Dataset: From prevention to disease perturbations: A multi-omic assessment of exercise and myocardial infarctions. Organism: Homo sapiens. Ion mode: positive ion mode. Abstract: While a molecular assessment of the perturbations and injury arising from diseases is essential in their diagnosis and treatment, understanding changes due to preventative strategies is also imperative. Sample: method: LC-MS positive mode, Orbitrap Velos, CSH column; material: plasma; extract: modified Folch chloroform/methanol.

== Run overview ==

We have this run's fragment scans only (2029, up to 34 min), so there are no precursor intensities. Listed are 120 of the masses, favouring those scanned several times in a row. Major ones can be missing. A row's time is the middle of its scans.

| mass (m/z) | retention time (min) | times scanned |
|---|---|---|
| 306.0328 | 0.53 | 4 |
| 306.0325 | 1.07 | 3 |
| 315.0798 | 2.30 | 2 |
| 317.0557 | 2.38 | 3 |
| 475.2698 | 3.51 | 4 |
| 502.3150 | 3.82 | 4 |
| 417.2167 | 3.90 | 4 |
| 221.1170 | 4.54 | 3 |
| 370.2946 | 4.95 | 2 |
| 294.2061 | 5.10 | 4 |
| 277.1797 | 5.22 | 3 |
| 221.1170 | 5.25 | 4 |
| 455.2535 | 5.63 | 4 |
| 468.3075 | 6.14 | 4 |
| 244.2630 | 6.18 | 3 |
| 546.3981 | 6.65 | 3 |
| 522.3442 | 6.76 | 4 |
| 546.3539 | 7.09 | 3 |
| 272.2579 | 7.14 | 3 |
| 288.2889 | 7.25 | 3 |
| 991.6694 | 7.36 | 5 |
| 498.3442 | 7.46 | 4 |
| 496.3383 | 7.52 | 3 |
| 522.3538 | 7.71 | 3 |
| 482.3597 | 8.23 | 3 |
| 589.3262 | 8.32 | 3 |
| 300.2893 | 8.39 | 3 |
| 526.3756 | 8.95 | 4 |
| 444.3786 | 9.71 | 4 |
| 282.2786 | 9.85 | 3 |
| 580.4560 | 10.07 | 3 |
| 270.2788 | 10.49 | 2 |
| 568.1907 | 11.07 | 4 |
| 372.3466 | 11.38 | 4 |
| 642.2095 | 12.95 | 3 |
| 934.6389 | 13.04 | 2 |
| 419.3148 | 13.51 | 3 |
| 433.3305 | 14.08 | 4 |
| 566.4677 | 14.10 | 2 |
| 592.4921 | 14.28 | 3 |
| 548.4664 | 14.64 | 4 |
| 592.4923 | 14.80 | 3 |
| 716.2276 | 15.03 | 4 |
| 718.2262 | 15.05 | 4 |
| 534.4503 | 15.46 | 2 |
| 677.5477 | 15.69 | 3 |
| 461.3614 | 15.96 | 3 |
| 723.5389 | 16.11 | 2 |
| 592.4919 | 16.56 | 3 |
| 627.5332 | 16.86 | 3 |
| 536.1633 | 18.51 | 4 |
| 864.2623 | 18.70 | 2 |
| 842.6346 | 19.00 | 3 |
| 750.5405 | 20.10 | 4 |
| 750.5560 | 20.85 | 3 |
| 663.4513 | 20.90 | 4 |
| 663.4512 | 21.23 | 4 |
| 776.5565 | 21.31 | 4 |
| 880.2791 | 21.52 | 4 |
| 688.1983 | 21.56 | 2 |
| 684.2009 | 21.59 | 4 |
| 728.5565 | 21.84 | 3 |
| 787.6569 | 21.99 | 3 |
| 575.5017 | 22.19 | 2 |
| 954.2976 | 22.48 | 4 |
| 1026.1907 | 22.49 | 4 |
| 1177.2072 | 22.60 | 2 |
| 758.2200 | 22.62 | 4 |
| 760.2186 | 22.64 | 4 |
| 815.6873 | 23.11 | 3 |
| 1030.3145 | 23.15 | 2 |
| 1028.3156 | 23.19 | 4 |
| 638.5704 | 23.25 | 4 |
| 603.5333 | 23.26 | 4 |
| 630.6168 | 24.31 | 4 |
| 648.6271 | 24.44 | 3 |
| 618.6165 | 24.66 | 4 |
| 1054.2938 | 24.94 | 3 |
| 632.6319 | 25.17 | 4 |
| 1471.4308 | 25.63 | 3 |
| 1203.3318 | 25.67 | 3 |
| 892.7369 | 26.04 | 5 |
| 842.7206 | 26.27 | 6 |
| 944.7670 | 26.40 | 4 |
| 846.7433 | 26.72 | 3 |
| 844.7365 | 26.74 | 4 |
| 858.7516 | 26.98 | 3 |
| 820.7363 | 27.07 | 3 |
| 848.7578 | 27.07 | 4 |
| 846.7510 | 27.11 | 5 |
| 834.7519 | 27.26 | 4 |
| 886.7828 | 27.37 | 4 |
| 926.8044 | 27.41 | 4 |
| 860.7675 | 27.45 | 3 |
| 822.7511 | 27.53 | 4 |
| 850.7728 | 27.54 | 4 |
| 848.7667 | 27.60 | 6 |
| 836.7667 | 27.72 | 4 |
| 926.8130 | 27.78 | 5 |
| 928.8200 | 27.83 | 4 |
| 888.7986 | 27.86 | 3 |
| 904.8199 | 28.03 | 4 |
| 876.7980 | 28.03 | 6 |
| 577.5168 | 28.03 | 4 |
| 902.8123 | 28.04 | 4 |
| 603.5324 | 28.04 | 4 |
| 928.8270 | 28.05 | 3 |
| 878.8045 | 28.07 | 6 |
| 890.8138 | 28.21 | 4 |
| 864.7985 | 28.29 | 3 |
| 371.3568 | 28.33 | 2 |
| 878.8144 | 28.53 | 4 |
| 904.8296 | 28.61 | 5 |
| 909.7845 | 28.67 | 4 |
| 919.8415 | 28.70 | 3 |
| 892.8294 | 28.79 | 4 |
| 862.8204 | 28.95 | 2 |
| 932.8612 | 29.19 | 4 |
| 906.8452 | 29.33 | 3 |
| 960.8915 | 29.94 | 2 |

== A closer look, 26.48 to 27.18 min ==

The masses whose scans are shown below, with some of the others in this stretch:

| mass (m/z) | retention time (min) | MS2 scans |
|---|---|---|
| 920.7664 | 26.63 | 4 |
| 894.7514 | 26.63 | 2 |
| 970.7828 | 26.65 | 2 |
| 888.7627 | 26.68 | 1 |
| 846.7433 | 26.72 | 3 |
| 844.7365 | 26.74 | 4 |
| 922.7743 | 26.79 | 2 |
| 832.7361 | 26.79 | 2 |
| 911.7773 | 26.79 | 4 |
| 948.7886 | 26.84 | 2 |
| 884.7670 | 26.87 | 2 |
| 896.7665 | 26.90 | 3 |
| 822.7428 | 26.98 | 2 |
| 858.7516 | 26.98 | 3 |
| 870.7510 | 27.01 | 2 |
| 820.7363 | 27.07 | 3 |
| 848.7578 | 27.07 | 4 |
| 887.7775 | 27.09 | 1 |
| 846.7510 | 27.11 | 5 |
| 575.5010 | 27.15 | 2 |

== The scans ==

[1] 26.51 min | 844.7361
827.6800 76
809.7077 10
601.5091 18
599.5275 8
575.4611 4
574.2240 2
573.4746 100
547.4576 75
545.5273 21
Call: Ion formula C53H98NO6+; adduct and structure open. Class: Glycerolipids.
Annotated peaks: 573.4746: C36H63NO4+• | 547.4576: C34H61NO4+• | 545.5273: C37H69O2+

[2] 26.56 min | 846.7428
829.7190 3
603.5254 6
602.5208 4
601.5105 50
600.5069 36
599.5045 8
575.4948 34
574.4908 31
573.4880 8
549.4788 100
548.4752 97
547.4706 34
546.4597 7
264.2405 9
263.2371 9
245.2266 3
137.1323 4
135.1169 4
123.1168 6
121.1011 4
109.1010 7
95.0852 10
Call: Tentative composition C53H98NO6+. What was isolated is the M+2 isotope of that ion.

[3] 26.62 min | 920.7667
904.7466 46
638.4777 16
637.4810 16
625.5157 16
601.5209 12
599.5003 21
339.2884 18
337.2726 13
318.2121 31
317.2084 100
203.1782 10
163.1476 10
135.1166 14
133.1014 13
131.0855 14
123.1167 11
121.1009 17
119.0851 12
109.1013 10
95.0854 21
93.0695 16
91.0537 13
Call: [M+NH4]+ of TG 56:8, C59H98O6 (rule-based lipid annotation).
Annotated peaks: 638.4777: C40H64NO5+ | 637.4810: C41H65O5+ | 601.5209: C42H67NO+• | 339.2884: C21H39O3+ | 337.2726: C21H37O3+ | 203.1782: C15H23+ | 163.1476: C12H19+ | 135.1166: C10H15+ | 133.1014: C10H13+ | 131.0855: C10H11+ | 123.1167: C9H15+ | 121.1009: C9H13+ | 119.0851: C9H11+ | 109.1013: C8H13+ | 95.0854: C7H11+ | 93.0695: C7H9+ | 91.0537: C7H7+

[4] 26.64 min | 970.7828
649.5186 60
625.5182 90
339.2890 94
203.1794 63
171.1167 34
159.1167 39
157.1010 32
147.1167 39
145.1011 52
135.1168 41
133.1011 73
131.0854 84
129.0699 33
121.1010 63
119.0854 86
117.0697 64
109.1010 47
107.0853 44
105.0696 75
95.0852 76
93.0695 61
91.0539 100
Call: Ion formula C63H104NO6+; adduct and structure open. Class: Glycerolipids.
Annotated peaks: 649.5186: C43H69O4+ | 625.5182: C41H69O4+ | 339.2890: C21H39O3+ | 203.1794: C15H23+ | 171.1167: C13H15+ | 159.1167: C12H15+ | 157.1010: C12H13+ | 147.1167: C11H15+ | 145.1011: C11H13+ | 135.1168: C10H15+ | 133.1011: C10H13+ | 131.0854: C10H11+ | 129.0699: C10H9+ | 121.1010: C9H13+ | 119.0854: C9H11+ | 117.0697: C9H9+ | 109.1010: C8H13+ | 107.0853: C8H11+ | 105.0696: C8H9+ | 95.0852: C7H11+ | 93.0695: C7H9+ | 91.0539: C7H7+

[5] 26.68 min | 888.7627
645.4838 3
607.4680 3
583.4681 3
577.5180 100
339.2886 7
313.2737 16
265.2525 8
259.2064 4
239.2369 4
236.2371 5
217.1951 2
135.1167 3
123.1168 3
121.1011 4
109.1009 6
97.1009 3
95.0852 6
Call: Tentative composition C55H102NO7+.
Annotated peaks: 577.5180: C37H69O4+ | 339.2886: C21H39O3+ | 313.2737: C19H37O3+ | 265.2525: C18H33O+ | 239.2369: C16H31O+ | 236.2371: C16H30N+ | 109.1009: C8H13+ | 95.0852: C7H11+

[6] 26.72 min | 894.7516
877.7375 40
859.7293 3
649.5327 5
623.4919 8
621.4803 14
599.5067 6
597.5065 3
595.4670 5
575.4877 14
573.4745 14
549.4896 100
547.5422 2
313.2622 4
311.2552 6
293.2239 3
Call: Ion formula C57H100NO6+; adduct and structure open. Class: Glycerolipids.
Annotated peaks: 573.4745: C36H63NO4+• | 549.4896: C38H63NO+•

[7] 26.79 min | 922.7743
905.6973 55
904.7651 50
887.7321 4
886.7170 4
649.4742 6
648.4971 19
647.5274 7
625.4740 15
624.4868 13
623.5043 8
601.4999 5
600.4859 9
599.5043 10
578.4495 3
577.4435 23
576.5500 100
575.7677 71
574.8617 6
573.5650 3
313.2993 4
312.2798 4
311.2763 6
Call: Tentative composition C59H102NO6+. What was isolated is the M+2 isotope of that ion.

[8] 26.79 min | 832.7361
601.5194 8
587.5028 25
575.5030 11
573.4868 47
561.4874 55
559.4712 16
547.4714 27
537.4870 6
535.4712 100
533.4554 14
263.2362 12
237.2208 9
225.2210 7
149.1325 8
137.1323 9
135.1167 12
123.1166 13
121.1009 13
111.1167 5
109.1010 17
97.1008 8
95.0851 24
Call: Lipid: TG 49:3 (C52H94O6, [M+NH4]+). Only the total of carbons and double bonds is known.
Annotated peaks: 601.5194: C39H69O4+ | 587.5028: C38H67O4+ | 575.5030: C37H67O4+ | 573.4868: C37H65O4+ | 561.4874: C36H65O4+ | 559.4712: C36H63O4+ | 547.4714: C35H63O4+ | 537.4870: C34H65O4+ | 535.4712: C34H63O4+ | 533.4554: C34H61O4+ | 263.2362: C18H31O+ | 237.2208: C16H29O+ | 225.2210: C15H29O+ | 149.1325: C11H17+ | 137.1323: C10H17+ | 135.1167: C10H15+ | 123.1166: C9H15+ | 121.1009: C9H13+ | 111.1167: C8H15+ | 109.1010: C8H13+ | 97.1008: C7H13+ | 95.0851: C7H11+

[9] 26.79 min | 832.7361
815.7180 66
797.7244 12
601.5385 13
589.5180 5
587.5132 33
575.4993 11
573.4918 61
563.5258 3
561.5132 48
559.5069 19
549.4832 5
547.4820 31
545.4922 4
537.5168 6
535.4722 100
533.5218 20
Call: Ion formula C52H98NO6+; adduct and structure open.

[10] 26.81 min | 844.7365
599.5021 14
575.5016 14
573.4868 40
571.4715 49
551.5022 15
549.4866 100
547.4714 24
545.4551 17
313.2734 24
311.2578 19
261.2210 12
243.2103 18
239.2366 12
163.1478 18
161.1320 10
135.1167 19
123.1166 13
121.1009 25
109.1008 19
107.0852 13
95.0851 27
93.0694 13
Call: Lipid: TG 50:4 (C53H94O6, [M+NH4]+). Only the total of carbons and double bonds is known.
Annotated peaks: 599.5021: C39H67O4+ | 575.5016: C37H67O4+ | 573.4868: C37H65O4+ | 571.4715: C37H63O4+ | 551.5022: C35H67O4+ | 549.4866: C35H65O4+ | 547.4714: C35H63O4+ | 545.4551: C35H61O4+ | 313.2734: C19H37O3+ | 311.2578: C19H35O3+ | 261.2210: C18H29O+ | 243.2103: C18H27+ | 239.2366: C16H31O+ | 163.1478: C12H19+ | 161.1320: C12H17+ | 135.1167: C10H15+ | 123.1166: C9H15+ | 121.1009: C9H13+ | 109.1008: C8H13+ | 107.0852: C8H11+ | 95.0851: C7H11+ | 93.0694: C7H9+

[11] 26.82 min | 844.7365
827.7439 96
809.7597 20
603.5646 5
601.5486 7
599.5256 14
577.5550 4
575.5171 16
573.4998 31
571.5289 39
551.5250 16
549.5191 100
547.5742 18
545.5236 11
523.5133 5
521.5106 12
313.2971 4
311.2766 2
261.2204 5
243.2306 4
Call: Tentative composition C53H98NO6+.

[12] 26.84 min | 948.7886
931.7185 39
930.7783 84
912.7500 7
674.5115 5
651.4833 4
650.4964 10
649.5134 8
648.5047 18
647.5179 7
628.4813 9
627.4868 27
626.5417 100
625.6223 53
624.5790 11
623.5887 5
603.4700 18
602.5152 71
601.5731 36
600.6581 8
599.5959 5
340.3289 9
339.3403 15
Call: Tentative composition C61H104NO6+. What was isolated is the M+2 isotope of that ion.

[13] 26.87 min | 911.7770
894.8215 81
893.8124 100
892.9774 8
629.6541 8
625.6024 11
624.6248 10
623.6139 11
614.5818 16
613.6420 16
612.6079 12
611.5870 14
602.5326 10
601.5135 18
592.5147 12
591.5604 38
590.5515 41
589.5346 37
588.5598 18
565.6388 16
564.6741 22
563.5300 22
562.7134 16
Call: Tentative composition C57H103N2O6+. This ion alone may not settle the call.
Annotated peaks: 625.6024: C42H77N2O+ | 623.6139: C44H79O+ | 612.6079: C42H78NO+ | 611.5870: C41H75N2O+ | 602.5326: C35H72NO6+ | 601.5135: C34H69N2O6+ | 592.5147: C36H68N2O4+• | 591.5604: C41H71N2+ | 590.5515: C38H72NO3+ | 589.5346: C42H69O+ | 588.5598: C38H72N2O2+• | 565.6388: C38H81N2+ | 563.5300: C39H67N2+

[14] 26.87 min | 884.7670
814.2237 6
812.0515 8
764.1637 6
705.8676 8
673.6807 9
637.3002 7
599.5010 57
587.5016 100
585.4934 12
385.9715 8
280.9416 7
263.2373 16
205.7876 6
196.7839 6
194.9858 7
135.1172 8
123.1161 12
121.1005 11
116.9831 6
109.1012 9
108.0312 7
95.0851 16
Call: triacylglycerol; TG 53:5; C56H98O6; [M+NH4]+. Sum composition; the individual chains are not resolved.
Annotated peaks: 599.5010: C39H67O4+ | 587.5016: C38H67O4+ | 263.2373: C18H31O+ | 135.1172: C10H15+ | 123.1161: C9H15+ | 121.1005: C9H13+ | 109.1012: C8H13+ | 95.0851: C7H11+

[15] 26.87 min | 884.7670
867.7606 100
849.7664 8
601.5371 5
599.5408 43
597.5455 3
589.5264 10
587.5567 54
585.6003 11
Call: Tentative composition C56H102NO6+.

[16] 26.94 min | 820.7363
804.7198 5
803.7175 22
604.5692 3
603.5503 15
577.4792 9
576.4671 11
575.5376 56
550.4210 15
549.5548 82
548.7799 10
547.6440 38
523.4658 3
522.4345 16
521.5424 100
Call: Tentative composition C51H98NO6+.

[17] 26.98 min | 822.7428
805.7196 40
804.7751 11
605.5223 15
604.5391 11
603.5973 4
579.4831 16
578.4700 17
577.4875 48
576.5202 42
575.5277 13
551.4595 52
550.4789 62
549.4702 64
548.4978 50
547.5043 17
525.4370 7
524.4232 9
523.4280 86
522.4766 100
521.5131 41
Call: Tentative composition C51H98NO6+. What was isolated is the M+2 isotope of that ion.

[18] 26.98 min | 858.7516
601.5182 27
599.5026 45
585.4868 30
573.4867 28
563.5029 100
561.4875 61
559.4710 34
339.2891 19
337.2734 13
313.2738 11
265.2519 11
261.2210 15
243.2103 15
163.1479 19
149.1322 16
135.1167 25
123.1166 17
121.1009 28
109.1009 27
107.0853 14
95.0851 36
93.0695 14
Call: [M+NH4]+ of TG 51:4, C54H96O6 (rule-based lipid annotation).
Annotated peaks: 601.5182: C39H69O4+ | 599.5026: C39H67O4+ | 585.4868: C38H65O4+ | 573.4867: C37H65O4+ | 563.5029: C36H67O4+ | 561.4875: C36H65O4+ | 559.4710: C36H63O4+ | 339.2891: C21H39O3+ | 337.2734: C21H37O3+ | 313.2738: C19H37O3+ | 265.2519: C18H33O+ | 261.2210: C18H29O+ | 243.2103: C18H27+ | 163.1479: C12H19+ | 149.1322: C11H17+ | 135.1167: C10H15+ | 123.1166: C9H15+ | 121.1009: C9H13+ | 109.1009: C8H13+ | 107.0853: C8H11+ | 95.0851: C7H11+ | 93.0695: C7H9+

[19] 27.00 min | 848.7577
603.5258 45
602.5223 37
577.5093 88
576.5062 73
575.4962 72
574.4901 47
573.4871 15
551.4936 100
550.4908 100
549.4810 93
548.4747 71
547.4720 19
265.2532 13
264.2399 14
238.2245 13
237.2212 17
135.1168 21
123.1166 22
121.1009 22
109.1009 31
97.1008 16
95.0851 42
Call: Ion formula C53H100NO6+; adduct and structure open. What was isolated is the M+2 isotope of that ion.

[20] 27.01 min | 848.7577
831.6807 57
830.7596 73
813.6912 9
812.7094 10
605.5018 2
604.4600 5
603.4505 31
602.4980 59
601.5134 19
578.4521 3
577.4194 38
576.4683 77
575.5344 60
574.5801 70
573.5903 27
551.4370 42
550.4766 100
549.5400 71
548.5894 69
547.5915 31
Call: Tentative composition C53H100NO6+. What was isolated is the M+2 isotope of that ion.

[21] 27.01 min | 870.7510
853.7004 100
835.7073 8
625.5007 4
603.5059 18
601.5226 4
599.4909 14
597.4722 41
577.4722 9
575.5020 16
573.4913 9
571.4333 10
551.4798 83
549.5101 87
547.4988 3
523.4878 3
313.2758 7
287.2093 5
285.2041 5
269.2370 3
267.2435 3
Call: Ion formula C55H100NO6+; adduct and structure open. Class: Glycerolipids.
Annotated peaks: 599.4909: C38H65NO4+• | 575.5020: C37H67O4+ | 571.4333: C36H59O5+ | 551.4798: C38H63O2+

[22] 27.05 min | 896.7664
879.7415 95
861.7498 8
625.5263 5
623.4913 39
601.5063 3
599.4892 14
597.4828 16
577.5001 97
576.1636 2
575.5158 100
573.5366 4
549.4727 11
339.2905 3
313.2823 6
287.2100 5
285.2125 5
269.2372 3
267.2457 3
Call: Ion formula C57H102NO6+; adduct and structure open. Class: Glycerolipids.
Annotated peaks: 879.7415: C57H99O6+ (loss of NH3) | 623.4913: C40H65NO4+• | 599.4892: C38H65NO4+• | 575.5158: C41H67O+ | 573.5366: C42H69+ | 549.4727: C34H63NO4+•

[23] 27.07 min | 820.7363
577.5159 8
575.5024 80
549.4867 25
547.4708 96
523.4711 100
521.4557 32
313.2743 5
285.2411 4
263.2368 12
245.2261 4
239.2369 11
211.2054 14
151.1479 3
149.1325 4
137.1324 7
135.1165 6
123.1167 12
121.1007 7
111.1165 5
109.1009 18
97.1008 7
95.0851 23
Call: Lipid: TG 48:2 (C51H94O6, [M+NH4]+). Sum composition; the individual chains are not resolved.
Annotated peaks: 575.5024: C37H67O4+ | 549.4867: C35H65O4+ | 547.4708: C35H63O4+ | 523.4711: C33H63O4+ | 521.4557: C33H61O4+ | 313.2743: C19H37O3+ | 263.2368: C18H31O+ | 239.2369: C16H31O+ | 211.2054: C14H27O+ | 149.1325: C11H17+ | 137.1324: C10H17+ | 135.1165: C10H15+ | 123.1167: C9H15+ | 121.1007: C9H13+ | 111.1165: C8H15+ | 109.1009: C8H13+ | 97.1008: C7H13+ | 95.0851: C7H11+

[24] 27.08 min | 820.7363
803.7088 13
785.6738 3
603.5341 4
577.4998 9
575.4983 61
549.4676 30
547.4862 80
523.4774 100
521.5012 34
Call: Ion formula C51H98NO6+; adduct and structure open.

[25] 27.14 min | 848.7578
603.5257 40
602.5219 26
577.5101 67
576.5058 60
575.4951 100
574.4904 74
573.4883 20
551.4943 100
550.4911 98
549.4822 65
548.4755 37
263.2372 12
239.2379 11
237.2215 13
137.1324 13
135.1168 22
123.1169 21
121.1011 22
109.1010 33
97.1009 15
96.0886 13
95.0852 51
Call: Ion formula C53H100NO6+; adduct and structure open. What was isolated is the M+2 isotope of that ion.

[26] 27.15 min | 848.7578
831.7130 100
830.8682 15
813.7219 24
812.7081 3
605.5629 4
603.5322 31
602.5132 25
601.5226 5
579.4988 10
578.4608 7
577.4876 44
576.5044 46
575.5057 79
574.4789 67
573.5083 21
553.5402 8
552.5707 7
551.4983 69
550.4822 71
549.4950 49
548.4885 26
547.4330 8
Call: Tentative composition C53H100NO6+. What was isolated is the M+2 isotope of that ion.

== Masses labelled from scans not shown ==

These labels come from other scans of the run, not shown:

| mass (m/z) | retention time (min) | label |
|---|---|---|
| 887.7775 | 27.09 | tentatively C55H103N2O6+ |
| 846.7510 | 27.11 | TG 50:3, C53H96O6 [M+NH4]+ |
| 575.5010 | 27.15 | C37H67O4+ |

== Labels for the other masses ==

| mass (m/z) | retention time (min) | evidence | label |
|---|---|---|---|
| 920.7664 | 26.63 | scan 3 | TG 56:8, C59H98O6 [M+NH4]+ |
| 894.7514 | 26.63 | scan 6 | C57H100NO6+ |
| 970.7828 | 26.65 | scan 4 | C63H104NO6+ |
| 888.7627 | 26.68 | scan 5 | tentatively C55H102NO7+ |
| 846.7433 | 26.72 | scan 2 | perhaps an isotope peak of C53H98NO6+ |
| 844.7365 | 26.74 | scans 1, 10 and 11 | TG 50:4, C53H94O6 [M+NH4]+ |
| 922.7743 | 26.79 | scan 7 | perhaps an isotope peak of C59H102NO6+ |
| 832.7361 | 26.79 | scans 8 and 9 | TG 49:3, C52H94O6 [M+NH4]+ |
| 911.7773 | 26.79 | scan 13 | tentatively C57H103N2O6+ |
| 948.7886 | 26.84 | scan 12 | perhaps an isotope peak of C61H104NO6+ |
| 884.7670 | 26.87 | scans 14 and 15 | TG 53:5, C56H98O6 [M+NH4]+ |
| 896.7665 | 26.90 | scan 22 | C57H102NO6+ |
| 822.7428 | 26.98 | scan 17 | perhaps an isotope peak of C51H98NO6+ |
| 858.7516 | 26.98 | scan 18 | TG 51:4, C54H96O6 [M+NH4]+ |
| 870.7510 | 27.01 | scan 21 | C55H100NO6+ |
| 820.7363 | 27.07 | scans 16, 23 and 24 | TG 48:2, C51H94O6 [M+NH4]+ |
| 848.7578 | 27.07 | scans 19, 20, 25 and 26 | perhaps an isotope peak of C53H100NO6+ |